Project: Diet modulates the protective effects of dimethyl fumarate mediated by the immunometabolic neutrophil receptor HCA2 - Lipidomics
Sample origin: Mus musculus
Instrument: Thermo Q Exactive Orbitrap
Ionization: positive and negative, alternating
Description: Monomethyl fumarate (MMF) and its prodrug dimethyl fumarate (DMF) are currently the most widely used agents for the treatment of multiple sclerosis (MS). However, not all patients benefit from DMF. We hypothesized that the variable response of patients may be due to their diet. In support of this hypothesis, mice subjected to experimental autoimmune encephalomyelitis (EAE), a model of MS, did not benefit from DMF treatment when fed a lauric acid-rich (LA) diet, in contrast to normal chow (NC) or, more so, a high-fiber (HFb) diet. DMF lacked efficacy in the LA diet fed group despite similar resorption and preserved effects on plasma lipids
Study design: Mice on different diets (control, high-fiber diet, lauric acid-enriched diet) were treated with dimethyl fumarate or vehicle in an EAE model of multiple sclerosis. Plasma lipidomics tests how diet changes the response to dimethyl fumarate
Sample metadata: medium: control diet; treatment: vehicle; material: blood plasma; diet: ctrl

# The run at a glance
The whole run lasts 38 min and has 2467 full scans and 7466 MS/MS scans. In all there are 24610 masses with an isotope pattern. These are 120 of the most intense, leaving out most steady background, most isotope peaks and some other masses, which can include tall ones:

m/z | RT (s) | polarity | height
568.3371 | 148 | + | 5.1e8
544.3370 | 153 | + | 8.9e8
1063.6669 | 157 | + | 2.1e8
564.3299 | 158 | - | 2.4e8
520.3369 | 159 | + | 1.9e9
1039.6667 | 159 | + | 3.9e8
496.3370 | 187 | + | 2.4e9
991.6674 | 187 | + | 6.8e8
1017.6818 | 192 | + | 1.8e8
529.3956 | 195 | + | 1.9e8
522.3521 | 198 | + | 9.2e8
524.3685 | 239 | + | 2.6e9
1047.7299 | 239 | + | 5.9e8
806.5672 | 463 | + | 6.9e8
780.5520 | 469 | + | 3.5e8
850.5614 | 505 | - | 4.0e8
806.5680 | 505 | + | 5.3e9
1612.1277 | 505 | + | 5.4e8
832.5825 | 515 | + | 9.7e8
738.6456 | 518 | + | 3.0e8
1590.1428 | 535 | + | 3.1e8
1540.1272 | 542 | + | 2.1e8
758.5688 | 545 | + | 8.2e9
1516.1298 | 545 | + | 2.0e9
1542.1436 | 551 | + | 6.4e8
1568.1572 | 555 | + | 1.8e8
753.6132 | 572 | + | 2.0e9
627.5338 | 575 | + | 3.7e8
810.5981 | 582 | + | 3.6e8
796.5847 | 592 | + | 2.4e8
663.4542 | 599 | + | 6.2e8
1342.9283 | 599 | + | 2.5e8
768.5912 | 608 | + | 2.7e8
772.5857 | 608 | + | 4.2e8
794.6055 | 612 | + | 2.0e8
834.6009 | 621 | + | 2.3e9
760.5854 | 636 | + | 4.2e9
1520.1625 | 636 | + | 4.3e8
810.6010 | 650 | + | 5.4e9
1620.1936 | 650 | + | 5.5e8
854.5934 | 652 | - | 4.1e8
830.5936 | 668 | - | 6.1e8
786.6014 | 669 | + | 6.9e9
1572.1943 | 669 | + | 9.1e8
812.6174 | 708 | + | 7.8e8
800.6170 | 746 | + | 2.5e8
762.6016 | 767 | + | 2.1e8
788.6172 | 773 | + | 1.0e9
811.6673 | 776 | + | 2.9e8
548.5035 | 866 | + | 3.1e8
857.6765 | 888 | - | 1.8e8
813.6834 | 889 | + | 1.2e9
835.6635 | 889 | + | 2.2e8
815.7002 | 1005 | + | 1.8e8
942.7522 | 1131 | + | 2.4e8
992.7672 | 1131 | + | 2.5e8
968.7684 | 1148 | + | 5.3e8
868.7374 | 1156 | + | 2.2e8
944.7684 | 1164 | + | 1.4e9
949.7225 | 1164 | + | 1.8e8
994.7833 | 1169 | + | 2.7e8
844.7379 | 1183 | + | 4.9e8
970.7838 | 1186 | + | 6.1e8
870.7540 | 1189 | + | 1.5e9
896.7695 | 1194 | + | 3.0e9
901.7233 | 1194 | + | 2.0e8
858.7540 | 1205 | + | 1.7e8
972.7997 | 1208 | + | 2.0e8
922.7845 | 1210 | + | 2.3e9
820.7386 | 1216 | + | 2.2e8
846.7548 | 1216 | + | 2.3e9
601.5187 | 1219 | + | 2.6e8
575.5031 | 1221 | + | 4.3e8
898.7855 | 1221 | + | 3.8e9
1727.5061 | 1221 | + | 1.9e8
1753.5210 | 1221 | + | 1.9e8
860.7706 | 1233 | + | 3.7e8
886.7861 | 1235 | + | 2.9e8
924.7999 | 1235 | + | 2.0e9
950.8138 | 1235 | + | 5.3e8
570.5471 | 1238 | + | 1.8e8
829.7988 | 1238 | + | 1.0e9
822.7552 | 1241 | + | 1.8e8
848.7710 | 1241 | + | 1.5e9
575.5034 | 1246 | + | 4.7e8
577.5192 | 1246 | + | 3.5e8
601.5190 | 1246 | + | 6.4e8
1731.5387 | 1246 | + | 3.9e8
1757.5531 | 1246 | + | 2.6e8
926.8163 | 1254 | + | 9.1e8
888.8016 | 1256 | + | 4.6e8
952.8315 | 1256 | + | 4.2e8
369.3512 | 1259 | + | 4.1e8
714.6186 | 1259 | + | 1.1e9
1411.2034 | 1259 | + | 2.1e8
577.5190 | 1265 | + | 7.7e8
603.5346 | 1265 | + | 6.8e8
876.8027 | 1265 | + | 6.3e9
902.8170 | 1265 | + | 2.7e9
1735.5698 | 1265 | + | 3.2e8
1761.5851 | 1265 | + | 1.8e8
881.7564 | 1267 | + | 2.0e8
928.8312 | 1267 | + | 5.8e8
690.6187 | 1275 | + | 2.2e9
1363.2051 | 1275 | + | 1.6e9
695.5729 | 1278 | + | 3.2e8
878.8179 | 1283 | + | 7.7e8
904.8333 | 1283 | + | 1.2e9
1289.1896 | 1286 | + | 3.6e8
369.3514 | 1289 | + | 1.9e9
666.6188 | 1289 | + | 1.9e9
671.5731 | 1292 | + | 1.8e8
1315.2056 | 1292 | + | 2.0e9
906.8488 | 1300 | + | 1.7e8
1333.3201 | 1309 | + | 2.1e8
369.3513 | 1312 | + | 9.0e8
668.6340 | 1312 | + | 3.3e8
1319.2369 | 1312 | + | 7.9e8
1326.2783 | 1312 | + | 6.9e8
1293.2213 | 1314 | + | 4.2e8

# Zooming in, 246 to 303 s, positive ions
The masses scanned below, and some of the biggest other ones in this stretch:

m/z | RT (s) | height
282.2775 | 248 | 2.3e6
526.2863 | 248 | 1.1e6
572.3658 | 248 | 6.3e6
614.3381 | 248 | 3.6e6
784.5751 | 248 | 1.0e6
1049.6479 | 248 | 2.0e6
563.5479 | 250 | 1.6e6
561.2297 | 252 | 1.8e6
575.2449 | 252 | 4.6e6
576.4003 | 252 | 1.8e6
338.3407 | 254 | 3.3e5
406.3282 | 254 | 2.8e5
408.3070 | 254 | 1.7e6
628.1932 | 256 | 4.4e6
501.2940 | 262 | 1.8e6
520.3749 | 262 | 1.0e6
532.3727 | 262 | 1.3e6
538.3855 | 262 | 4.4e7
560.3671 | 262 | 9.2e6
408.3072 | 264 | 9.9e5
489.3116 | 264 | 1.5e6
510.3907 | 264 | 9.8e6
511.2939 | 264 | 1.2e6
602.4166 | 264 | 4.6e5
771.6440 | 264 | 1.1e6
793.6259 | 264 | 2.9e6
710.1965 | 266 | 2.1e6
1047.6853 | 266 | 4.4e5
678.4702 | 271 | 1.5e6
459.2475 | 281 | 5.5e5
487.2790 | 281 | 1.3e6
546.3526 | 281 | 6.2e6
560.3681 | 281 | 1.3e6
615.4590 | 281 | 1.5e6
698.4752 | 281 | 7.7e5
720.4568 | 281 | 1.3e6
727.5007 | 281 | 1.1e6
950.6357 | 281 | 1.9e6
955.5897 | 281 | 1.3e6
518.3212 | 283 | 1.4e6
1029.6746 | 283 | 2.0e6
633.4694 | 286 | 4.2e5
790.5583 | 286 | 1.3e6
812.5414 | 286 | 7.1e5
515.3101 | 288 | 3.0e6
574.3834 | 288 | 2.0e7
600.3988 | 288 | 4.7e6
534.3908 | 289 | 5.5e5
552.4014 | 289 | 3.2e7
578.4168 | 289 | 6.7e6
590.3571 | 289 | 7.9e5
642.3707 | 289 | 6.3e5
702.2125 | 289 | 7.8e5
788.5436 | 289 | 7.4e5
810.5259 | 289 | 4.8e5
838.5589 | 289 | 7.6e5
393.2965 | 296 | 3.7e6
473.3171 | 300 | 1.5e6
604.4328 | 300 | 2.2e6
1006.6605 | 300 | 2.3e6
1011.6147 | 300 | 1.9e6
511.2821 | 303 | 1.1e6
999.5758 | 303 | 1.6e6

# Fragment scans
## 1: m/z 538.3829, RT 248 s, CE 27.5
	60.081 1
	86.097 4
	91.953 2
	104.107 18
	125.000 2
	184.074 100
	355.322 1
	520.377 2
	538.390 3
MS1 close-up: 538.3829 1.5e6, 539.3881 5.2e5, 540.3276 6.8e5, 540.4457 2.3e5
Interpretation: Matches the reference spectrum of LPC 19:0: C27H56NO7P, ion [M+H]+. Belongs to lysophosphatidylcholine.
Peaks: 538.390 precursor; 520.377 C27H55NO6P+; 355.322 C22H43O3+; 184.074 C5H15NO4P+; 125.000 C2H6O4P+; 104.107 C5H14NO+

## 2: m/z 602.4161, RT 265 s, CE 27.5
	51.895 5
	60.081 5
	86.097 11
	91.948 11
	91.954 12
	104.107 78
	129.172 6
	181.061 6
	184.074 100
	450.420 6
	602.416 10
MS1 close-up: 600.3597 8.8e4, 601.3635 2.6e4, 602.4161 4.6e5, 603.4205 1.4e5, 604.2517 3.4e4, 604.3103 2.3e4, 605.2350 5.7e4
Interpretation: Level 3: LPC 24:3 | C32H60NO7P | [M+H]+.
Peaks: 602.416 precursor; 184.074 C5H15NO4P+; 104.107 C5H14NO+; 86.097 C5H12N+; 60.081 C3H10N+

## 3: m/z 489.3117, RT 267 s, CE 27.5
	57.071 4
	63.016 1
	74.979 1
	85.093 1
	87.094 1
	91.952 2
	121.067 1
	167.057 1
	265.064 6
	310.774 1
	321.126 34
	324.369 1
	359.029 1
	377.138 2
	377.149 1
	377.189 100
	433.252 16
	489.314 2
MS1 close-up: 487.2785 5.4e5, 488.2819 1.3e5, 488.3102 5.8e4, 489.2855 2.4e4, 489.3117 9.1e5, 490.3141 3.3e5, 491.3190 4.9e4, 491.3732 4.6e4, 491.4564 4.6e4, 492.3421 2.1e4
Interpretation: Ion C29H46O4P+, likely [M+H]+ of C29H45O4P; structure open. Confidence 0.94. Likely class: Organic phosphoric acids and derivatives.
Peaks: 489.314 precursor; 433.252 C25H38O4P+; 377.189 C21H30O4P+; 321.126 C17H22O4P+

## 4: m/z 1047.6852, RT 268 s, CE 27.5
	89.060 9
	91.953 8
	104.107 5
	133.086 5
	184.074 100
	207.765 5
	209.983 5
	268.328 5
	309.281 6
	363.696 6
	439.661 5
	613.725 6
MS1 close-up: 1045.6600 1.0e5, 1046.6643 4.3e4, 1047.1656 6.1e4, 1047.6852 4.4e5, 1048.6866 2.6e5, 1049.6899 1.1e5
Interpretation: Fragments with one fitting formula: 104.107 C5H14NO+, 89.060 C4H9O2+. Formula: undetermined. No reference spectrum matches.

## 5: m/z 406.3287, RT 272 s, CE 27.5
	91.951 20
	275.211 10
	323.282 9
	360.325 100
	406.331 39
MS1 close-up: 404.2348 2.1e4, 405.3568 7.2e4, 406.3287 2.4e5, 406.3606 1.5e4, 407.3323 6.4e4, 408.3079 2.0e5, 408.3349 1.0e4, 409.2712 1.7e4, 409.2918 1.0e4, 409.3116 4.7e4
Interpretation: Ion formula probably C23H45NNaO3+. Another ion of the same compound would help confirm this. Confidence 0.80.
Peaks: 406.331 precursor; 360.325 C22H43NNaO+

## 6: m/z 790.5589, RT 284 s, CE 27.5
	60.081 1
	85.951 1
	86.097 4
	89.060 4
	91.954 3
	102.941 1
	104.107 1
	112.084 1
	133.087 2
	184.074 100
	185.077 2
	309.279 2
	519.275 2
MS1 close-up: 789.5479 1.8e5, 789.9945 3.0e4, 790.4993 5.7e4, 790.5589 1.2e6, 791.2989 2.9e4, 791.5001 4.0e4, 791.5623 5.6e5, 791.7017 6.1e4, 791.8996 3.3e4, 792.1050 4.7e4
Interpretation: Ion C42H81NO10P+, likely [M+H]+ of C42H80NO10P; structure open. Confidence 0.92. Likely class: Glycerophospholipids.
Peaks: 184.074 C5H15NO4P+; 86.097 C5H12N+

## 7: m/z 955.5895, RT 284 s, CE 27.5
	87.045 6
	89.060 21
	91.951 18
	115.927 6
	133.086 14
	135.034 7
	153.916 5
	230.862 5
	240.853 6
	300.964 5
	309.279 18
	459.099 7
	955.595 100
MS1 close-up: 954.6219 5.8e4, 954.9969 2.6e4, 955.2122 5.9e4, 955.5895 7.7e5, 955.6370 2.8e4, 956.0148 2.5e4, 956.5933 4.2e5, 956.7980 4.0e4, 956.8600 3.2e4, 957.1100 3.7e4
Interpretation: Fragments with one fitting formula: 89.060 C4H9O2+, 87.045 C4H7O2+. Commonly read as 89.060 (polyethylene glycol unit), though other structures fit. Formula: undetermined. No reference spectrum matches.

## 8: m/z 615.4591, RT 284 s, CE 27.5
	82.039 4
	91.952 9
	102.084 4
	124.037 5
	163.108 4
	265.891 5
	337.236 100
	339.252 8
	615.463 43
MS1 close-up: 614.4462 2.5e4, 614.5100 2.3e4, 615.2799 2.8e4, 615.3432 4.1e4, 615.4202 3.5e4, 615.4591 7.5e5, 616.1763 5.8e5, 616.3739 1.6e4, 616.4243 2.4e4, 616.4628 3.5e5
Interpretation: Ion formula probably C36H64NaO6+. Confidence 0.79.
Peaks: 615.463 precursor; 337.236 C18H34NaO4+

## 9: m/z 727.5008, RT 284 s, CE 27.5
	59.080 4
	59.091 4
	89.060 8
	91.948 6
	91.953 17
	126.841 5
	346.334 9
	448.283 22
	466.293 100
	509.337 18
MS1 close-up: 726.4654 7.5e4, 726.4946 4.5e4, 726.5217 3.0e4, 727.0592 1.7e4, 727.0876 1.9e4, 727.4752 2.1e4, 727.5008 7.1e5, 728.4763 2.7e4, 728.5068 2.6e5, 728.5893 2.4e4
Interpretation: Fragments with one fitting formula: 89.060 C4H9O2+. Formula: undetermined. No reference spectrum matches.

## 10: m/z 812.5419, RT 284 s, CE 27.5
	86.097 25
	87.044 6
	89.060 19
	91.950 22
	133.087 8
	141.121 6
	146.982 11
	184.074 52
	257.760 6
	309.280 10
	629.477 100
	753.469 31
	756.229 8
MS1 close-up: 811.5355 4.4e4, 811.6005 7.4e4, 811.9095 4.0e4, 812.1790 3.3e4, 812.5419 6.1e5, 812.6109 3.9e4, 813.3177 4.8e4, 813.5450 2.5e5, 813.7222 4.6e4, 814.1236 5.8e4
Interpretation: Appears at about the same time as scan 6, and the two masses fit one molecule, C42H80NO10P, as [M+H]+ there and [M+Na]+ here. A weak lead: PC 34:2;O2, C42H80NO10P, [M+Na]+. Another ion of the same compound would help confirm this. Confidence 0.55.
Peaks: 753.469 C39H71NaO10P+; 309.280 C20H37O2+; 146.982 C2H5NaO4P+; 87.044 C4H7O2+; 86.097 C5H12N+

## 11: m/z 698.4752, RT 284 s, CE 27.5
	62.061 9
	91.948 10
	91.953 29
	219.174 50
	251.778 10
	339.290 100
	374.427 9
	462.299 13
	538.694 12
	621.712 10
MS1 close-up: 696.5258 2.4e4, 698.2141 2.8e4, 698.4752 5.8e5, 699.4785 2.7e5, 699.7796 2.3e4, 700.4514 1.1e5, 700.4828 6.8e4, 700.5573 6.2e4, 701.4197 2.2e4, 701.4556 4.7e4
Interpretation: Fragments with one fitting formula: 62.061 C2H8NO+. Candidate ion formulas, none certain: C38H69NO8P+, score 0.35. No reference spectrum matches.

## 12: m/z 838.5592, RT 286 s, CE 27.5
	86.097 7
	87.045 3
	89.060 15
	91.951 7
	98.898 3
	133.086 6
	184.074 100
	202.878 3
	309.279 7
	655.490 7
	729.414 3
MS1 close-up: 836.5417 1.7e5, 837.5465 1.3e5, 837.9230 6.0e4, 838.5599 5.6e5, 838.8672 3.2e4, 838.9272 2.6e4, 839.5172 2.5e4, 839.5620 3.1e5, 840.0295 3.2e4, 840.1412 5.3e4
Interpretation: Composition C46H81NO10P+; not identified further. Confidence 0.95. Likely class: Glycerophospholipids.
Peaks: 309.279 C20H37O2+; 184.074 C5H15NO4P+; 86.097 C5H12N+

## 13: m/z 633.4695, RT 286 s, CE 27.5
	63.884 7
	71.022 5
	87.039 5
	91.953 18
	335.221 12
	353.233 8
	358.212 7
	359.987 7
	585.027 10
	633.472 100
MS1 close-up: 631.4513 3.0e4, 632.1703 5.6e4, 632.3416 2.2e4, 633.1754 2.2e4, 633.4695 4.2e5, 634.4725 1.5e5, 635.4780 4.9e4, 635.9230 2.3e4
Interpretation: Ion formula probably C36H66NaO7+. Another ion of the same compound would help confirm this.

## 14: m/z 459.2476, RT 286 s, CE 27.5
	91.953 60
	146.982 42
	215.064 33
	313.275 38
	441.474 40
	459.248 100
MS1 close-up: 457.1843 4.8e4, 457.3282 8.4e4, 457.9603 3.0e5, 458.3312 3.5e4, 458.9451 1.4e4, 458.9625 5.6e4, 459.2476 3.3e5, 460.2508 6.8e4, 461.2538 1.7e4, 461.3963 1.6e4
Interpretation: Ion formula probably C21H41NaO7P+. Confidence 0.52.
Peaks: 459.248 precursor; 313.275 C19H37O3+; 146.982 C2H5NaO4P+

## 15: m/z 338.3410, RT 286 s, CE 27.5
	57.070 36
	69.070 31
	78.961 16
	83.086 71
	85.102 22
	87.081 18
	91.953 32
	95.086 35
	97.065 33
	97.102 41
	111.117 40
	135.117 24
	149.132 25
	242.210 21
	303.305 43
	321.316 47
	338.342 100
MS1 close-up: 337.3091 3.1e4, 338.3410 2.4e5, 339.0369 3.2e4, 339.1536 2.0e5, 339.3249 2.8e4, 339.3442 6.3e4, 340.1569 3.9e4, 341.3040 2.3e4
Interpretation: Composition C22H44NO+; not identified further. Confidence 1.00. Likely class: Fatty Acyls.
Peaks: 338.342 precursor; 321.316 C22H41O+; 303.305 C22H39+; 149.132 C11H17+; 135.117 C10H15+; 111.117 C8H15+; 97.102 C7H13+; 97.065 C6H9O+; 95.086 C7H11+; 87.081 C5H11O+; 85.102 C6H13+; 83.086 C6H11+; 69.070 C5H9+; 57.070 C4H9+

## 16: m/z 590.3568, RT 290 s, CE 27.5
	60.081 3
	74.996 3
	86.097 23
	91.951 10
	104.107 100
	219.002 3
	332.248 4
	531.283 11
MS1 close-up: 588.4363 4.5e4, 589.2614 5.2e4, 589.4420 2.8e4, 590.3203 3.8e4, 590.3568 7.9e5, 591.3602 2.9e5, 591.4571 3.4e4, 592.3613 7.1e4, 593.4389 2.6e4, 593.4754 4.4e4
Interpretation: Likely the lipid PC O-20:0 (C28H58NO7P, [M+K]+). Another ion of the same compound would help confirm this. Confidence 0.75.
Peaks: 531.283 C25H49KO7P+; 104.107 C5H14NO+; 86.097 C5H12N+

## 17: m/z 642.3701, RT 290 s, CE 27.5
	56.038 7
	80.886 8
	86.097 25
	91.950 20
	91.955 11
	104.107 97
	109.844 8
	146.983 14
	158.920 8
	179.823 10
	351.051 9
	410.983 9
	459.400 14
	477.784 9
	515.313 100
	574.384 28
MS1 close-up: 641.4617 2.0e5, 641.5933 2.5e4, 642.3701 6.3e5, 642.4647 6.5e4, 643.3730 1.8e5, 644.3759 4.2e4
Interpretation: Fragments with one fitting formula: 104.107 C5H14NO+, 86.097 C5H12N+. Commonly read as 104.107 (choline), 86.097 (leucine or isoleucine immonium), though other structures fit. Formula: undetermined. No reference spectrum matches.

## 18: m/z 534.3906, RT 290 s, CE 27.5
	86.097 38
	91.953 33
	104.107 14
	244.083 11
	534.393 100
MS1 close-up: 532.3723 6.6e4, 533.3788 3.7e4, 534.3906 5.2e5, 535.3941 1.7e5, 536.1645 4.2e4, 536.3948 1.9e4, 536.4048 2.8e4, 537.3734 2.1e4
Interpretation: Ion formula probably C28H57NO6P+. Another ion of the same compound would help confirm this. Confidence 0.71.
Peaks: 534.393 precursor; 104.107 C5H14NO+; 86.097 C5H12N+

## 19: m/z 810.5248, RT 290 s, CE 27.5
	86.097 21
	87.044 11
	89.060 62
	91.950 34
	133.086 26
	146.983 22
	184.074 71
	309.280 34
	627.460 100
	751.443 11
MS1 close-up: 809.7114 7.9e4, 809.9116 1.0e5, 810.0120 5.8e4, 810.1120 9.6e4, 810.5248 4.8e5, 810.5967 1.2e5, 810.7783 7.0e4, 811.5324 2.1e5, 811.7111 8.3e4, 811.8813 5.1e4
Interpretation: Likely the lipid PS 36:2 (C42H78NO10P, [M+Na]+). Another ion of the same compound would help confirm this. Confidence 0.79.
Peaks: 309.280 C20H37O2+; 146.983 C2H5NaO4P+; 87.044 C4H7O2+; 86.097 C5H12N+

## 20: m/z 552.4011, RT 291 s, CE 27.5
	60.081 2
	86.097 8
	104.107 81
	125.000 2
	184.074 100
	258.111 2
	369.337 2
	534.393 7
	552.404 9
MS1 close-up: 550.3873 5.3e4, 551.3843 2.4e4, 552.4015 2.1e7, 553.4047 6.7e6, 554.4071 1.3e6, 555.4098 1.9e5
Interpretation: Elutes with scan 16, and the two masses fit one molecule, C28H58NO7P, as [M+K]+ there and [M+H]+ here. Lipid: LPC 20:0 (C28H58NO7P, [M+H]+).
Peaks: 552.404 precursor; 534.393 C28H57NO6P+; 184.074 C5H15NO4P+; 104.107 C5H14NO+; 86.097 C5H12N+

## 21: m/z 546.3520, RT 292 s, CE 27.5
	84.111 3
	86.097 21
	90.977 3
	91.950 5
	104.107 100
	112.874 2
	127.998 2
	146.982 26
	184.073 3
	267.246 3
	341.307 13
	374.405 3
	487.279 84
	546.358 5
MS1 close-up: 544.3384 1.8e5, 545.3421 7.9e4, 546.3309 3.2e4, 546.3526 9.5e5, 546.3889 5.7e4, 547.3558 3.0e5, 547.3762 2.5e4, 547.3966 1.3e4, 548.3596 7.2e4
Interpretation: Ion C26H54NNaO7P+, likely [M+Na]+ of C26H54NO7P; structure open. Confidence 0.96. Likely class: Glycerophospholipids.
Peaks: 546.358 precursor; 487.279 C23H45NaO7P+; 341.307 C21H41O3+; 146.982 C2H5NaO4P+; 104.107 C5H14NO+; 86.097 C5H12N+

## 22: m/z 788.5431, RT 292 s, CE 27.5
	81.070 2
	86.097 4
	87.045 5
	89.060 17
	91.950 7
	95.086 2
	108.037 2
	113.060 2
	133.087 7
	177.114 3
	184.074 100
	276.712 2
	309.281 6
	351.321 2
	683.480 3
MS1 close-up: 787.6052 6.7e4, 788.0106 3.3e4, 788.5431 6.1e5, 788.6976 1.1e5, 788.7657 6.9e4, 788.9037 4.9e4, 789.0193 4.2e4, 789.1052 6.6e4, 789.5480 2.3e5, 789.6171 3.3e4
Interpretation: Appears at about the same time as scan 19, and the two masses fit one molecule, C42H78NO10P, as [M+Na]+ there and [M+H]+ here. Likely the lipid PS 36:2 (C42H78NO10P, [M+H]+). Confidence 0.85.
Peaks: 309.281 C20H37O2+; 184.074 C5H15NO4P+; 87.045 C4H7O2+

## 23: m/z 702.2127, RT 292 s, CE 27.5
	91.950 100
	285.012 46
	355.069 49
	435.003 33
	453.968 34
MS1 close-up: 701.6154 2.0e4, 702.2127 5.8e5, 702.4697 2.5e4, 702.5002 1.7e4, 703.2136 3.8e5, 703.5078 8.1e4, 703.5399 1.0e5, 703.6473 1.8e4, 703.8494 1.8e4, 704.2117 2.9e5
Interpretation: Reads as siloxane background ion. A better scan would help confirm this. Confidence 0.93.

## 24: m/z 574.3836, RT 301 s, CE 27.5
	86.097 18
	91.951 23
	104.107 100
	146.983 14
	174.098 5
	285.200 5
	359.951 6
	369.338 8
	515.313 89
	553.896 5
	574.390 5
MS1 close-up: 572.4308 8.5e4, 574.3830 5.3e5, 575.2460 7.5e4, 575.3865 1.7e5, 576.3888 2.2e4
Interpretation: Elutes with scan 16, and together they fit one molecule, C28H58NO7P, as [M+K]+ there and [M+Na]+ here. That would make the ion C28H58NNaO7P+.
Peaks: 574.390 precursor; 515.313 C25H49NaO7P+; 369.338 C23H45O3+; 146.983 C2H5NaO4P+; 104.107 C5H14NO+; 86.097 C5H12N+

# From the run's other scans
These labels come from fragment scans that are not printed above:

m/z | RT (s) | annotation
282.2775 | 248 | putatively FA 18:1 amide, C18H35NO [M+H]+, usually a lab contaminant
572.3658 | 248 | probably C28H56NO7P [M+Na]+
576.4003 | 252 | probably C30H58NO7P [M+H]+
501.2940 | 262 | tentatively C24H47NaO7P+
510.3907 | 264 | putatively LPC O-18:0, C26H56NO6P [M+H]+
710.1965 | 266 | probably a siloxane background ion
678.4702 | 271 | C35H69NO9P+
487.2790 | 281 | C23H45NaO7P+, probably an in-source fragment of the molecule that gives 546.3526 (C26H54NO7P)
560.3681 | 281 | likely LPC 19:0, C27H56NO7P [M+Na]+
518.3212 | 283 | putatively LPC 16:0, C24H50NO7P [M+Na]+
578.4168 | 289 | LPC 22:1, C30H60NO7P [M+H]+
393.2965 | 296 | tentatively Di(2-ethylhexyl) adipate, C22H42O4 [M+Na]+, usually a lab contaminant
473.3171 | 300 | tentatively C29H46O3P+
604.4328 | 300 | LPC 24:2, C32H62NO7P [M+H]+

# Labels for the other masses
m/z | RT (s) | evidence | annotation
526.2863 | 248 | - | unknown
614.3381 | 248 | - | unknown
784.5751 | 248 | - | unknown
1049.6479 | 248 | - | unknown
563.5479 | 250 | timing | probably [2M+H]+ of the molecule that gives 282.2775 (putatively FA 18:1 amide), usually a lab contaminant
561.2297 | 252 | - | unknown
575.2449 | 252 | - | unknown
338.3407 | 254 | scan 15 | C22H44NO+
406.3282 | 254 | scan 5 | tentatively C23H45NNaO3+
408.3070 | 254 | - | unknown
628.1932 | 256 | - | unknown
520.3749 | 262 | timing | probably [M+H-H2O]+ of the molecule that gives 538.3855 (putatively LPC 19:0)
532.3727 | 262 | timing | probably [M+Na]+ of the molecule that gives 510.3907 (putatively LPC O-18:0)
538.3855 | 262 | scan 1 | putatively LPC 19:0, C27H56NO7P [M+H]+
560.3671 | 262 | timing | probably [M+Na]+ of the molecule that gives 538.3855 (putatively LPC 19:0)
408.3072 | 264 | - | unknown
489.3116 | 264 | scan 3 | probably C29H45O4P [M+H]+
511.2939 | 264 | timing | probably [M+Na]+ of the molecule that gives 489.3116 (C29H45O4P)
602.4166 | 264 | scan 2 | LPC 24:3, C32H60NO7P [M+H]+
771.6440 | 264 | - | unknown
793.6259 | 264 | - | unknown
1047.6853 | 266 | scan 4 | unknown
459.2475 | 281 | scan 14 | tentatively C21H41NaO7P+
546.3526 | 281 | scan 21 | probably C26H54NO7P [M+Na]+
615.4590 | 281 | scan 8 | tentatively C36H64NaO6+
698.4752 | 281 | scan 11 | unknown
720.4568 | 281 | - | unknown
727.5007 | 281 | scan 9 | unknown
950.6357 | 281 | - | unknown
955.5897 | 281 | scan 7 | unknown
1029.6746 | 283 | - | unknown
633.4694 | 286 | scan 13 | tentatively C36H66NaO7+
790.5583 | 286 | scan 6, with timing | probably [M+H]+ of the molecule that gives 812.5414 (tentatively PC 34:2;O2)
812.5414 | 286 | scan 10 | tentatively PC 34:2;O2, C42H80NO10P [M+Na]+
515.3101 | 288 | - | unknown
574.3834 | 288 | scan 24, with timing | probably [M+Na]+ of the molecule that gives 552.4014 (LPC 20:0)
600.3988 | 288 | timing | probably [M+Na]+ of the molecule that gives 578.4168 (LPC 22:1)
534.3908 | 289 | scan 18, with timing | probably [M+H-H2O]+ of the molecule that gives 552.4014 (LPC 20:0)
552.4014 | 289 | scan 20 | LPC 20:0, C28H58NO7P [M+H]+
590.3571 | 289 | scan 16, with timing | probably [M+K]+ of the molecule that gives 552.4014 (LPC 20:0)
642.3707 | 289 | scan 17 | unknown
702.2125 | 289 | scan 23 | probably a siloxane background ion
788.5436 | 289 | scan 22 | likely PS 36:2, C42H78NO10P [M+H]+
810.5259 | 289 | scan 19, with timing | probably [M+Na]+ of the molecule that gives 788.5436 (likely PS 36:2)
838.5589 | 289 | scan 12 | C46H81NO10P+
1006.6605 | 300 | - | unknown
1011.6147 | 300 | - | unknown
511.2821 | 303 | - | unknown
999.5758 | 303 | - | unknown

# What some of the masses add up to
- At 248 s, 2 masses probably come from one molecule, putatively FA 18:1 amide (C18H35NO), usually a lab contaminant: 282.2775 [M+H]+ and 563.5479 [2M+H]+.
- At 262 s, 3 masses probably come from one molecule, putatively LPC 19:0 (C27H56NO7P): 538.3855 [M+H]+, 560.3671 [M+Na]+ and 520.3749 [M+H-H2O]+.
- At 264 s, 2 masses probably come from one molecule, putatively LPC O-18:0 (C26H56NO6P): 510.3907 [M+H]+ and 532.3727 [M+Na]+.
- At 264 s, 2 masses probably come from one molecule, C29H45O4P: 489.3116 [M+H]+ and 511.2939 [M+Na]+.
- At 281 s, 2 masses probably come from one molecule, C26H54NO7P: 546.3526 [M+Na]+ and 487.2790 fragment.
- At 286 s, 2 masses probably come from one molecule, tentatively PC 34:2;O2 (C42H80NO10P): 812.5414 [M+Na]+ and 790.5583 [M+H]+.
- At 289 s, 4 masses probably come from one molecule, LPC 20:0 (C28H58NO7P): 552.4014 [M+H]+, 574.3834 [M+Na]+, 590.3571 [M+K]+ and 534.3908 [M+H-H2O]+.
- At 289 s, 2 masses probably come from one molecule, likely PS 36:2 (C42H78NO10P): 788.5436 [M+H]+ and 810.5259 [M+Na]+.
- At 289 s, 2 masses probably come from one molecule, LPC 22:1 (C30H60NO7P): 578.4168 [M+H]+ and 600.3988 [M+Na]+.